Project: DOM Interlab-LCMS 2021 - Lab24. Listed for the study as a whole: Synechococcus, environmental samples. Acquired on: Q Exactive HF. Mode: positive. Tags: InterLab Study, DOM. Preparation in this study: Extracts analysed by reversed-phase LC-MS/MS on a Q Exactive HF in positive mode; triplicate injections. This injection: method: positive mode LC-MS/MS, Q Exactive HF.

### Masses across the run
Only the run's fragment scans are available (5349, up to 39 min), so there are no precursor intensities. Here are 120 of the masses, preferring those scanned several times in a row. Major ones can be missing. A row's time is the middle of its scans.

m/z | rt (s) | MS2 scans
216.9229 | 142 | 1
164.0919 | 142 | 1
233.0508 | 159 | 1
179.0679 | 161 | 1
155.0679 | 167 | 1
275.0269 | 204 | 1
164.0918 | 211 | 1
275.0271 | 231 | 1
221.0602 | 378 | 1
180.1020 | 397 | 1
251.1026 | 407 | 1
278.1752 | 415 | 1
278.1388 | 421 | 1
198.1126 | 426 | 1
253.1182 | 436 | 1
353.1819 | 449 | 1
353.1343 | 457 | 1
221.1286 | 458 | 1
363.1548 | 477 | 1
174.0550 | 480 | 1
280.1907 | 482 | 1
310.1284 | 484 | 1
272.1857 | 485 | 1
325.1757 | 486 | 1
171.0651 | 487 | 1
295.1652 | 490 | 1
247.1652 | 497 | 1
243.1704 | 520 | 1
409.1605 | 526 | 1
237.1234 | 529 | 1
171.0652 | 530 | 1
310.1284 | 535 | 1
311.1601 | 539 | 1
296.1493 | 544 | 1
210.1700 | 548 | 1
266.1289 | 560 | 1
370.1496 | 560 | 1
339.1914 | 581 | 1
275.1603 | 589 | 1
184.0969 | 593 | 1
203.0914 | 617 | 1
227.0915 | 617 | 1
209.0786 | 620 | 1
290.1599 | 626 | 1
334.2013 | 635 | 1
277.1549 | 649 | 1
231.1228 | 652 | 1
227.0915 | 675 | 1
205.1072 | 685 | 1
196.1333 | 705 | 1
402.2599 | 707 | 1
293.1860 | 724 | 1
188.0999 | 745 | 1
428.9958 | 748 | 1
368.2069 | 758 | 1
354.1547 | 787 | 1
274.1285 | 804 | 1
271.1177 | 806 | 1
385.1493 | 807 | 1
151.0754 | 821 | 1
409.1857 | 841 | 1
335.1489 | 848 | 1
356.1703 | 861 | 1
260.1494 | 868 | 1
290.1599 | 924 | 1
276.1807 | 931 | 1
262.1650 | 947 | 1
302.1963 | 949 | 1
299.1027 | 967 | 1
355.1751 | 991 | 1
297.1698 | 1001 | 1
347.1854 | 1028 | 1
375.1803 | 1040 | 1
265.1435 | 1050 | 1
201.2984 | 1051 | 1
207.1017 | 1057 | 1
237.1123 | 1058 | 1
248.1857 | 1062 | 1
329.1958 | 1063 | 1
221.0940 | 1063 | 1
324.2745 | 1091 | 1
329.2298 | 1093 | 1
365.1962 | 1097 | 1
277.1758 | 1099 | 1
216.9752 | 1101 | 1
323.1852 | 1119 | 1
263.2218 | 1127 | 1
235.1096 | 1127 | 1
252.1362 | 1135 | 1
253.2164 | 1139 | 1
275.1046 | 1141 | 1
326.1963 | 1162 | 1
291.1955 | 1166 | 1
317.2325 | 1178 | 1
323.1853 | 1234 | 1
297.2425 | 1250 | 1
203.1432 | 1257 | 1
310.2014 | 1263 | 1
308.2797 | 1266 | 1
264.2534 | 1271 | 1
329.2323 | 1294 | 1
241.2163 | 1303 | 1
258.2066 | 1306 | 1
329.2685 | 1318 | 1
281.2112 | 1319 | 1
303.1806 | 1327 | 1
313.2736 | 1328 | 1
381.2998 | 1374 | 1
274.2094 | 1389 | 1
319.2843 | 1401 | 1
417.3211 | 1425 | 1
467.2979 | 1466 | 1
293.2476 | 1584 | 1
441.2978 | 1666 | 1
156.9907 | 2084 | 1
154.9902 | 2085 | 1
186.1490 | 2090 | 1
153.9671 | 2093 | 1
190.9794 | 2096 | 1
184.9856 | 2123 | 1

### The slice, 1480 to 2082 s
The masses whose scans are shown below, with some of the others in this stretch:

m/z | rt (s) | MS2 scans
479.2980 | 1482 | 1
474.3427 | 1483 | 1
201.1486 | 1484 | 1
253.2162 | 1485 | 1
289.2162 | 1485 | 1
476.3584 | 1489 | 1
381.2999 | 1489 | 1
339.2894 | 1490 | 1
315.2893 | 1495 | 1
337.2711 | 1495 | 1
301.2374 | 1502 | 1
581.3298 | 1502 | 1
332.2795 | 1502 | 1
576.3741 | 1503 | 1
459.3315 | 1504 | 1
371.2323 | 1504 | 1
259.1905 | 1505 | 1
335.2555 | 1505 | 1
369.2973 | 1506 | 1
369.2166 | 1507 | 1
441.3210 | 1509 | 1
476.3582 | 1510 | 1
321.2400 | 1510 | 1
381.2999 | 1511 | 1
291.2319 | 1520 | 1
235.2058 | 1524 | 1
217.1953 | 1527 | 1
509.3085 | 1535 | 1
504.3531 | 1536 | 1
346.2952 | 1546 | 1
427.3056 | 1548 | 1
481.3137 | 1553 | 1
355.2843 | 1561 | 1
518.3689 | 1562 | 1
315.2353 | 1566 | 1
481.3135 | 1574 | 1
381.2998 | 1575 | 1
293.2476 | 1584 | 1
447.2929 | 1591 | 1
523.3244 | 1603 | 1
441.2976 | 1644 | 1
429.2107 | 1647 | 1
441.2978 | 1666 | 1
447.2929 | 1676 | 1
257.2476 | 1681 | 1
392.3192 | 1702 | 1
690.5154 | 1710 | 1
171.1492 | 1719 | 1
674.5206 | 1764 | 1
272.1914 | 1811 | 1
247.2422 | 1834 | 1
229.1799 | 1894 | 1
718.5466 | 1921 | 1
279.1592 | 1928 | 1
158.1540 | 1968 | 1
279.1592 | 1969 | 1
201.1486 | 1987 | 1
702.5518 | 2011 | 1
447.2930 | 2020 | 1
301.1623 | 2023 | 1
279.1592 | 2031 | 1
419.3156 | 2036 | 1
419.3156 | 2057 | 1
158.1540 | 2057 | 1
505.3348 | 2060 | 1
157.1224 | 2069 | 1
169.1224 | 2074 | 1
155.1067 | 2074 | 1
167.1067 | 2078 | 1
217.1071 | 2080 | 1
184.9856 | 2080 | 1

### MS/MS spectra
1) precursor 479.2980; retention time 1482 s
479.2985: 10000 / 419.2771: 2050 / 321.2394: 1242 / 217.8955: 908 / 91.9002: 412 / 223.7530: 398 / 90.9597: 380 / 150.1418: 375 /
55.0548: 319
C25H44NaO7+; most likely C25H44O7 as [M+Na]+. No structure assigned. A better scan would help confirm this.
Peak formulas, by exact mass:
  55.0548: C4H7+
  321.2394: C18H34NaO3+ (loss of C7H10O4)
  419.2771: C23H40NaO5+ (loss of C2H4O2)
  479.2985: C25H44NaO7+ (precursor)

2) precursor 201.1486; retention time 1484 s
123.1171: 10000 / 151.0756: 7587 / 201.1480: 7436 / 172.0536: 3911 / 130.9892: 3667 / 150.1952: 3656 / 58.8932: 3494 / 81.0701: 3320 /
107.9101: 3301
Ion formula probably C11H21O3+.

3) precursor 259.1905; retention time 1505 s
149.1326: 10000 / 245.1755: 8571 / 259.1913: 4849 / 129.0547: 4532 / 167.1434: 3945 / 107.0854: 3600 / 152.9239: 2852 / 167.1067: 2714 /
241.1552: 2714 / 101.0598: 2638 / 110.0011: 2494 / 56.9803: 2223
Ion formula probably C14H27O4+.
Peak formulas, by exact mass:
  101.0598: C5H9O2+ (loss of C9H18O2)
  107.0854: C8H11+
  129.0547: C6H9O3+ (loss of C8H18O)
  149.1326: C11H17+
  167.1434: C11H19O+ (loss of C3H8O3)
  245.1755: C13H25O4+ (loss of CH2)
  259.1913: C14H27O4+ (precursor)

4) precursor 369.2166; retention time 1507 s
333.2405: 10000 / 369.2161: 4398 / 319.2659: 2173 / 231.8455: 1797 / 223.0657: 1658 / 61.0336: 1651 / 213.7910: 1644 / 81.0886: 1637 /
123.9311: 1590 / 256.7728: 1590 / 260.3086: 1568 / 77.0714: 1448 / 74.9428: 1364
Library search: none. No confident formula. Precursor loses HCl to 333.2405. Small ions: 77.0714 C2H9N2O+.

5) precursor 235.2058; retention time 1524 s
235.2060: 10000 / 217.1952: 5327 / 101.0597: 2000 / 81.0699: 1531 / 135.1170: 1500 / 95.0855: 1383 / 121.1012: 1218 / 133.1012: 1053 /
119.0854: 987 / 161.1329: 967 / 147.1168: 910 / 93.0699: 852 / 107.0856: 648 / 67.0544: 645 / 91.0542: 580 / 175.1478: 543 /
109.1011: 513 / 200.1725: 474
A weak lead: FA 16:2, C16H28O2, [M+H-H2O]+.
Peak formulas, by exact mass:
  67.0544: C5H7+ (loss of C11H20O)
  81.0699: C6H9+ (loss of C10H18O)
  91.0542: C7H7+ (loss of C9H20O)
  93.0699: C7H9+ (loss of C9H18O)
  95.0855: C7H11+ (loss of C9H16O)
  107.0856: C8H11+ (loss of C8H16O)
  109.1011: C8H13+ (loss of C8H14O)
  119.0854: C9H11+ (loss of C7H16O)
  121.1012: C9H13+ (loss of C7H14O)
  133.1012: C10H13+ (loss of C6H14O)
  135.1170: C10H15+ (loss of C6H12O)
  147.1168: C11H15+ (loss of C5H12O)
  161.1329: C12H17+ (loss of C4H10O)
  175.1478: C13H19+ (loss of C3H8O)
  217.1952: C16H25+ (loss of H2O)
  235.2060: C16H27O+ (precursor)

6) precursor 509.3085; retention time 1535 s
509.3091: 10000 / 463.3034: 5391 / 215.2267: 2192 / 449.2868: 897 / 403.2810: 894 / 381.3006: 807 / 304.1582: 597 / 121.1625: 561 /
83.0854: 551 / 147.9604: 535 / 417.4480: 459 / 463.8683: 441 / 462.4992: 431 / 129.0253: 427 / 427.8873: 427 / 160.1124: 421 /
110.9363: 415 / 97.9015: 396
Ion formula probably C26H46NaO8+.
Peak formulas, by exact mass:
  83.0854: C6H11+
  381.3006: C23H41O4+ (loss of C3H5NaO4)
  449.2868: C24H42NaO6+ (loss of C2H4O2)
  463.3034: C25H44NaO6+ (loss of CH2O2)
  509.3091: C26H46NaO8+ (precursor)

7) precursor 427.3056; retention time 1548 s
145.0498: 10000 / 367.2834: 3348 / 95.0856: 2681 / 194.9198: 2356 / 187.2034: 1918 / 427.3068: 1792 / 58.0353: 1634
Ion formula probably C24H43O6+. A better scan would help confirm this.
Peak formulas, by exact mass:
  95.0856: C7H11+
  145.0498: C6H9O4+
  427.3068: C24H43O6+ (precursor)
Candidates for C24H42O6 [M+H]+, with the chance of each:
  2-[2-[(Z)-octadec-9-enoyl]oxypropanoyloxy]propanoic acid, CCCCCCCCC=CCCCCCCCC(=O)OC(C)C(=O)OC(C)C(=O)O 0.22
  2-[3-[(Z)-octadec-9-enoyl]oxypropyl]propanedioic acid, CCCCCCCCC=CCCCCCCCC(=O)OCCCC(C(=O)O)C(=O)O 0.05
  not listed 0.73

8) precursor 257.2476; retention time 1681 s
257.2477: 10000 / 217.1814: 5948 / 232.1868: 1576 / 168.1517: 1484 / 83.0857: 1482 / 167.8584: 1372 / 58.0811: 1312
Ion formula probably C16H33O2+.

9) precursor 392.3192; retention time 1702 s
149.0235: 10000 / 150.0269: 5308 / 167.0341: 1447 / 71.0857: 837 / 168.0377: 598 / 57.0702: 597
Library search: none. No confident formula. Small ions: 71.0857 C5H11+, 57.0702 C4H9+.

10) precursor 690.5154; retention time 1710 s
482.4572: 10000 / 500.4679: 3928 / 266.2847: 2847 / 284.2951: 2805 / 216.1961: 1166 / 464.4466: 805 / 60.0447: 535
Likely the lipid HexCer 31:1;O4 (C37H71NO10, [M+H]+).
Peak formulas, by exact mass:
  60.0447: C2H6NO+
  216.1961: C12H26NO2+
  266.2847: C18H36N+
  284.2951: C18H38NO+
  464.4466: C30H58NO2+
  482.4572: C30H60NO3+
  500.4679: C30H62NO4+ (loss of C7H10O6)

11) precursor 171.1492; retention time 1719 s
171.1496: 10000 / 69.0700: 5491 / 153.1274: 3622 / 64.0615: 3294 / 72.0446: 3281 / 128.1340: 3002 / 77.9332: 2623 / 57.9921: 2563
Ion formula probably C9H19N2O+.

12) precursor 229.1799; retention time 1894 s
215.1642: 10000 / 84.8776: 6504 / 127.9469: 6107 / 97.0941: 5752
Ion formula probably C13H25O3+.

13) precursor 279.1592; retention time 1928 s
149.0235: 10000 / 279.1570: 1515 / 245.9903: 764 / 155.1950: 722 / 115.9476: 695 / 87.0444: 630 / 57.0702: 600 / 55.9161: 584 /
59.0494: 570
C16H23O4+; most likely C16H22O4 as [M+H]+. No structure assigned. Class: Benzene and substituted derivatives.
Peak formulas, by exact mass:
  57.0702: C4H9+
  59.0494: C3H7O+
  87.0444: C4H7O2+ (loss of C12H16O2)
  149.0235: C8H5O3+ (loss of C8H18O)
  279.1570: C16H23O4+ (precursor)

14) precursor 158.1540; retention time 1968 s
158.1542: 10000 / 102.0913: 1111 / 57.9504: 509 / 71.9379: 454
C9H20NO+; most likely C9H19NO as [M+H]+. No structure assigned.
Peak formulas, by exact mass:
  102.0913: C5H12NO+ (loss of C4H8)
  158.1542: C9H20NO+ (precursor)

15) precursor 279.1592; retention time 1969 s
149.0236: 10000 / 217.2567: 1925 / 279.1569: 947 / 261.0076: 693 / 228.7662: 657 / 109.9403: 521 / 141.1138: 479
C16H23O4+; most likely C16H22O4 as [M+H]+. No structure assigned. Class: Benzene and substituted derivatives.
Peak formulas, by exact mass:
  149.0236: C8H5O3+ (loss of C8H18O)
  279.1569: C16H23O4+ (precursor)
Candidates for C16H22O4 [M+H]+, with the chance of each:
  Diisobutyl phthalate, CC(C)COC(=O)c1ccccc1C(=O)OCC(C)C 0.13
  Dibutyl phthalate, CCCCOC(=O)c1ccccc1C(=O)OCCCC 0.06
  Octyl hydrogen phthalate, CCCCCCCCOC(=O)c1ccccc1C(=O)O 0.06
  not listed 0.75

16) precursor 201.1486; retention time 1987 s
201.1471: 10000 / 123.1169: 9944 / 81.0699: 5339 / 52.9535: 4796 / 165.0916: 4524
Composition C11H21O3+; not identified further.
Peak formulas, by exact mass:
  81.0699: C6H9+ (loss of C5H12O3)
  123.1169: C9H15+ (loss of C2H6O3)
  201.1471: C11H21O3+ (precursor)

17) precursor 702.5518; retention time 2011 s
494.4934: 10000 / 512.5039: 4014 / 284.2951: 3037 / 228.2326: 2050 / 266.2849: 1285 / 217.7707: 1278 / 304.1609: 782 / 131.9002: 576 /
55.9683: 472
C39H76NO9+; most likely C39H75NO9 as [M+H]+. No structure assigned. Class: Sphingolipids.
Peak formulas, by exact mass:
  228.2326: C14H30NO+
  266.2849: C18H36N+
  284.2951: C18H38NO+
  494.4934: C32H64NO2+
  512.5039: C32H66NO3+ (loss of C7H10O6)

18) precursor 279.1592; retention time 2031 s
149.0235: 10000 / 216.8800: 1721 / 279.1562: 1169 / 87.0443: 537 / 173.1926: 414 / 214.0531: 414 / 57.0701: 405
C16H23O4+; most likely C16H22O4 as [M+H]+. No structure assigned. Class: Benzene and substituted derivatives.
Peak formulas, by exact mass:
  57.0701: C4H9+
  87.0443: C4H7O2+ (loss of C12H16O2)
  149.0235: C8H5O3+ (loss of C8H18O)
  279.1562: C16H23O4+ (precursor)

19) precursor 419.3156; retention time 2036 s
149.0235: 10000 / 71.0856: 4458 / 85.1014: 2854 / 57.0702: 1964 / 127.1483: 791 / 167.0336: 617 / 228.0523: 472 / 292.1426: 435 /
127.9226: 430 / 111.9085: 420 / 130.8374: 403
Level 4: C26H43O4+.
Peak formulas, by exact mass:
  57.0702: C4H9+
  71.0856: C5H11+
  85.1014: C6H13+
  127.1483: C9H19+
  149.0235: C8H5O3+
  167.0336: C8H7O4+

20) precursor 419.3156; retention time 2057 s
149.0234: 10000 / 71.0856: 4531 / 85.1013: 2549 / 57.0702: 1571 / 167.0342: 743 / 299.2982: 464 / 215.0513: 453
Level 4: C26H43O4+.
Peak formulas, by exact mass:
  57.0702: C4H9+
  71.0856: C5H11+
  85.1013: C6H13+
  149.0234: C8H5O3+
  167.0342: C8H7O4+

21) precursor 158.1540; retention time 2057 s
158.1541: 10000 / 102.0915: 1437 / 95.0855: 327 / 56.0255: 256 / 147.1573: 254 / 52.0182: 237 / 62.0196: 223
C9H20NO+; most likely C9H19NO as [M+H]+. No structure assigned.
Peak formulas, by exact mass:
  95.0855: C7H11+
  102.0915: C5H12NO+ (loss of C4H8)
  158.1541: C9H20NO+ (precursor)

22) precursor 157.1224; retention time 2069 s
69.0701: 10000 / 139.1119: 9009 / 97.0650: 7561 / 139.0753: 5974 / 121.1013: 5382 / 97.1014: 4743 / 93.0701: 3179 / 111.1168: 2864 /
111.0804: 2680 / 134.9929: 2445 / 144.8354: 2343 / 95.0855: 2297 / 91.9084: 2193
C9H17O2+; most likely C9H16O2 as [M+H]+. No structure assigned. Class: Lactones.
Peak formulas, by exact mass:
  69.0701: C5H9+ (loss of C4H8O2)
  93.0701: C7H9+
  95.0855: C7H11+ (loss of C2H6O2)
  97.0650: C6H9O+ (loss of C3H8O)
  97.1014: C7H13+ (loss of C2H4O2)
  111.0804: C7H11O+ (loss of C2H6O)
  111.1168: C8H15+ (loss of CH2O2)
  121.1013: C9H13+ (loss of 2 H2O)
  139.1119: C9H15O+ (loss of H2O)
Candidates for C9H16O2 [M+H]+, with the chance of each:
  Hept-trans-2-en-1-yl acetate, CCCCC=CCOC(C)=O 0.25
  Allyl hexanoate, C=CCOC(=O)CCCCC 0.08
  hex-2-en-1-yl propanoate, CCCC=CCOC(=O)CC 0.05
  Delta-nonalactone, CCCCC1CCCC(=O)O1 0.04
  not listed 0.58

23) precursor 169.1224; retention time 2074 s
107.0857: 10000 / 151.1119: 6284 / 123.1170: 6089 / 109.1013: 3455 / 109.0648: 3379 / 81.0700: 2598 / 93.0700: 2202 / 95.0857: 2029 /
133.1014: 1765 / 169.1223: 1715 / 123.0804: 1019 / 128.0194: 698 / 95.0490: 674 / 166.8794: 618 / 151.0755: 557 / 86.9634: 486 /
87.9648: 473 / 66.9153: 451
C10H17O2+; most likely C10H16O2 as [M+H]+. No structure assigned.
Peak formulas, by exact mass:
  81.0700: C6H9+ (loss of C4H8O2)
  93.0700: C7H9+ (loss of C3H8O2)
  95.0490: C6H7O+ (loss of C4H10O)
  95.0857: C7H11+ (loss of C3H6O2)
  107.0857: C8H11+ (loss of C2H6O2)
  109.0648: C7H9O+ (loss of C3H8O)
  109.1013: C8H13+ (loss of C2H4O2)
  123.0804: C8H11O+ (loss of C2H6O)
  123.1170: C9H15+ (loss of CH2O2)
  133.1014: C10H13+ (loss of 2 H2O)
  151.1119: C10H15O+ (loss of H2O)
  169.1223: C10H17O2+ (precursor)

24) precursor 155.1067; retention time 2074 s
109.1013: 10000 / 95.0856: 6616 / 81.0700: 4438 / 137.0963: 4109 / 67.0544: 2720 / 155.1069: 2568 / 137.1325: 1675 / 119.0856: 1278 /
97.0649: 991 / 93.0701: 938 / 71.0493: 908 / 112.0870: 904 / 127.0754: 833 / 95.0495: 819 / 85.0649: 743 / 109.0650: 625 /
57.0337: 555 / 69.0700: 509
Composition C9H15O2+; not identified further.
Peak formulas, by exact mass:
  57.0337: C3H5O+ (loss of C6H10O)
  67.0544: C5H7+ (loss of C4H8O2)
  69.0700: C5H9+ (loss of C4H6O2)
  71.0493: C4H7O+ (loss of C5H8O)
  81.0700: C6H9+ (loss of C3H6O2)
  85.0649: C5H9O+ (loss of C4H6O)
  93.0701: C7H9+ (loss of C2H6O2)
  95.0495: C6H7O+ (loss of C3H8O)
  95.0856: C7H11+ (loss of C2H4O2)
  97.0649: C6H9O+ (loss of C3H6O)
  109.0650: C7H9O+ (loss of C2H6O)
  109.1013: C8H13+ (loss of CH2O2)
  119.0856: C9H11+ (loss of 2 H2O)
  127.0754: C7H11O2+ (loss of C2H4)
  137.0963: C9H13O+ (loss of H2O)
  155.1069: C9H15O2+ (precursor)

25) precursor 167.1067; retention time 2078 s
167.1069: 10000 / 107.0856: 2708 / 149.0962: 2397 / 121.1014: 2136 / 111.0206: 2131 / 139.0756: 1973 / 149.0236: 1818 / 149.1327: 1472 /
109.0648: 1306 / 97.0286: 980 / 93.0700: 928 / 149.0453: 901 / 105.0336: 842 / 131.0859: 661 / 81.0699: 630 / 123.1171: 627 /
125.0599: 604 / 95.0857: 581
Composition C10H15O2+; not identified further.
Peak formulas, by exact mass:
  81.0699: C6H9+ (loss of C4H6O2)
  93.0700: C7H9+ (loss of C3H6O2)
  95.0857: C7H11+ (loss of C3H4O2)
  97.0286: C5H5O2+ (loss of C5H10)
  105.0336: C7H5O+
  107.0856: C8H11+ (loss of C2H4O2)
  109.0648: C7H9O+ (loss of C3H6O)
  121.1014: C9H13+ (loss of CH2O2)
  123.1171: C9H15+ (loss of CO2)
  125.0599: C7H9O2+ (loss of C3H6)
  131.0859: C10H11+ (loss of 2 H2O)
  139.0756: C8H11O2+ (loss of C2H4)
  149.0962: C10H13O+ (loss of H2O)
  167.1069: C10H15O2+ (precursor)

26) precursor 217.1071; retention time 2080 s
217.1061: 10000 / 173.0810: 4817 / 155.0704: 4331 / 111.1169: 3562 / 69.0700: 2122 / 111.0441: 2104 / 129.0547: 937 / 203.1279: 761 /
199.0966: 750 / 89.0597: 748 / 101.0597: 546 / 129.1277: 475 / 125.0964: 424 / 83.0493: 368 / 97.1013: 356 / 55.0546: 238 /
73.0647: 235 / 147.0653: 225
Ion formula probably C10H17O5+.
Peak formulas, by exact mass:
  55.0546: C4H7+ (loss of C6H10O5)
  69.0700: C5H9+ (loss of C5H8O5)
  73.0647: C4H9O+ (loss of C6H8O4)
  83.0493: C5H7O+ (loss of C5H10O4)
  89.0597: C4H9O2+ (loss of C6H8O3)
  97.1013: C7H13+ (loss of C3H4O5)
  101.0597: C5H9O2+ (loss of C5H8O3)
  111.0441: C6H7O2+ (loss of C4H10O3)
  111.1169: C8H15+ (loss of C2H2O5)
  125.0964: C8H13O+ (loss of C2H4O4)
  129.0547: C6H9O3+ (loss of C4H8O2)
  129.1277: C8H17O+ (loss of C2O4)
  147.0653: C6H11O4+ (loss of C4H6O)
  155.0704: C8H11O3+ (loss of C2H6O2)
  173.0810: C8H13O4+ (loss of C2H4O)
  199.0966: C10H15O4+ (loss of H2O)
  217.1061: C10H17O5+ (precursor)

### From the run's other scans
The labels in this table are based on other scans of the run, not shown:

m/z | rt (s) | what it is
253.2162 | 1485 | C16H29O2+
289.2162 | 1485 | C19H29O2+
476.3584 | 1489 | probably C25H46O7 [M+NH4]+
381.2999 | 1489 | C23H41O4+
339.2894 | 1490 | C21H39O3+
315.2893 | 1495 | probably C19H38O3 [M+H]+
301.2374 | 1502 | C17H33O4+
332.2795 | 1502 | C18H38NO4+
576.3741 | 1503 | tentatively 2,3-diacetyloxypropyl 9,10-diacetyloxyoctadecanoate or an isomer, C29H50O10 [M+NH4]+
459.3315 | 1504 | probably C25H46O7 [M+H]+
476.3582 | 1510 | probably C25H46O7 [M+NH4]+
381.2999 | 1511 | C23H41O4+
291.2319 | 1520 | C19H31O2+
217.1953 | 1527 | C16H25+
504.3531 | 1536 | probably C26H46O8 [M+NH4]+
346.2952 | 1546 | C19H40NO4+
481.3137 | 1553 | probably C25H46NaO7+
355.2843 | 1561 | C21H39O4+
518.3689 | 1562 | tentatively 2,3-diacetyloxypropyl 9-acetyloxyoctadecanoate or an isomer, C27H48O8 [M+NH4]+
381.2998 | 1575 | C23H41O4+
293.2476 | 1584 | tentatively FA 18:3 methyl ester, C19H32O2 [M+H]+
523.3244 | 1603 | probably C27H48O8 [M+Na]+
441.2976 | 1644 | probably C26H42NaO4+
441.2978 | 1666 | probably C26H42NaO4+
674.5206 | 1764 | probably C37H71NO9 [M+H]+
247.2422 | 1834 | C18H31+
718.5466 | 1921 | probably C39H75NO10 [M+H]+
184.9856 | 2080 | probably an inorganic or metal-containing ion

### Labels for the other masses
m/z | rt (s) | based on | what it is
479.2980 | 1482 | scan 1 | probably C25H44O7 [M+Na]+
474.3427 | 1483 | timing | probably [M+NH4]+ of the molecule that gives 479.2980 (C25H44O7)
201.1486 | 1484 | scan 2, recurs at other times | tentatively C11H21O3+ (perhaps background, or a peak's tail)
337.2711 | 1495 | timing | probably [M+Na]+ of the molecule that gives 315.2893 (C19H38O3)
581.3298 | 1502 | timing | probably [M+Na]+ of the molecule that gives 576.3741 (C29H50O10)
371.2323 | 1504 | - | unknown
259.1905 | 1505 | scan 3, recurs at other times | tentatively C14H27O4+ (perhaps background, or a peak's tail)
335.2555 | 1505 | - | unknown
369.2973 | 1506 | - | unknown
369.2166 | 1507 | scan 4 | unknown
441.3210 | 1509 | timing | probably [M+H-H2O]+ of the molecule that gives 459.3315 (C25H46O7)
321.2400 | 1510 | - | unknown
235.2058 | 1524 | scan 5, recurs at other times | tentatively FA 16:2, C16H28O2 [M+H-H2O]+ (perhaps background, or a peak's tail)
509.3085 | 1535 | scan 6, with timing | probably [M+Na]+ of the molecule that gives 504.3531 (C26H46O8)
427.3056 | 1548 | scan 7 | tentatively C24H43O6+
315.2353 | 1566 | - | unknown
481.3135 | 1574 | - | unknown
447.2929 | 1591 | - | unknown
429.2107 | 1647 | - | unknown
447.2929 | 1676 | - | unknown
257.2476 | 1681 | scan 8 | tentatively C16H33O2+
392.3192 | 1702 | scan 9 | unknown
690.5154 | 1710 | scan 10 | likely HexCer 31:1;O4, C37H71NO10 [M+H]+
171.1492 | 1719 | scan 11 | tentatively C9H19N2O+
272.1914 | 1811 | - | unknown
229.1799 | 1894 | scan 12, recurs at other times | tentatively C13H25O3+ (perhaps background, or a peak's tail)
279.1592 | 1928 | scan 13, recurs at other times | probably C16H22O4 [M+H]+ (perhaps background, or a peak's tail)
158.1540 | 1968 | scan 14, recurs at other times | probably C9H19NO [M+H]+ (perhaps background, or a peak's tail)
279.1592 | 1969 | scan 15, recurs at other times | probably C16H22O4 [M+H]+ (perhaps background, or a peak's tail)
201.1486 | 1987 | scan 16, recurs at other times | C11H21O3+ (perhaps background, or a peak's tail)
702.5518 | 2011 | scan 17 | probably C39H75NO9 [M+H]+
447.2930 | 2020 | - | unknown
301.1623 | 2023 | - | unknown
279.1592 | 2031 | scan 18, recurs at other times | probably C16H22O4 [M+H]+ (perhaps background, or a peak's tail)
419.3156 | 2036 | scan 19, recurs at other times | C26H43O4+ (perhaps background, or a peak's tail)
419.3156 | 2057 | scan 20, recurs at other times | C26H43O4+ (perhaps background, or a peak's tail)
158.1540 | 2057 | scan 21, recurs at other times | probably C9H19NO [M+H]+ (perhaps background, or a peak's tail)
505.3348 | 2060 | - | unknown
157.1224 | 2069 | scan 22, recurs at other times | probably C9H16O2 [M+H]+ (perhaps background, or a peak's tail)
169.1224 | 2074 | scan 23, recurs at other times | probably C10H16O2 [M+H]+ (perhaps background, or a peak's tail)
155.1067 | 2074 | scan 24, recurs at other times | C9H15O2+ (perhaps background, or a peak's tail)
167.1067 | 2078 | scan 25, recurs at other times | C10H15O2+ (perhaps background, or a peak's tail)
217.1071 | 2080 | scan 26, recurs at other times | tentatively C10H17O5+ (perhaps background, or a peak's tail)

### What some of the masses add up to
- At 1482 s, 2 masses probably come from one molecule, C25H44O7: 479.2980 [M+Na]+ and 474.3427 [M+NH4]+.
- At 1495 s, 2 masses probably come from one molecule, C19H38O3: 315.2893 [M+H]+ and 337.2711 [M+Na]+.
- At 1503 s, 2 masses probably come from one molecule, tentatively 2,3-diacetyloxypropyl 9,10-diacetyloxyoctadecanoate or an isomer (C29H50O10): 576.3741 [M+NH4]+ and 581.3298 [M+Na]+.
- At 1504 s, 2 masses probably come from one molecule, C25H46O7: 459.3315 [M+H]+ and 441.3210 [M+H-H2O]+.
- At 1536 s, 2 masses probably come from one molecule, C26H46O8: 504.3531 [M+NH4]+ and 509.3085 [M+Na]+.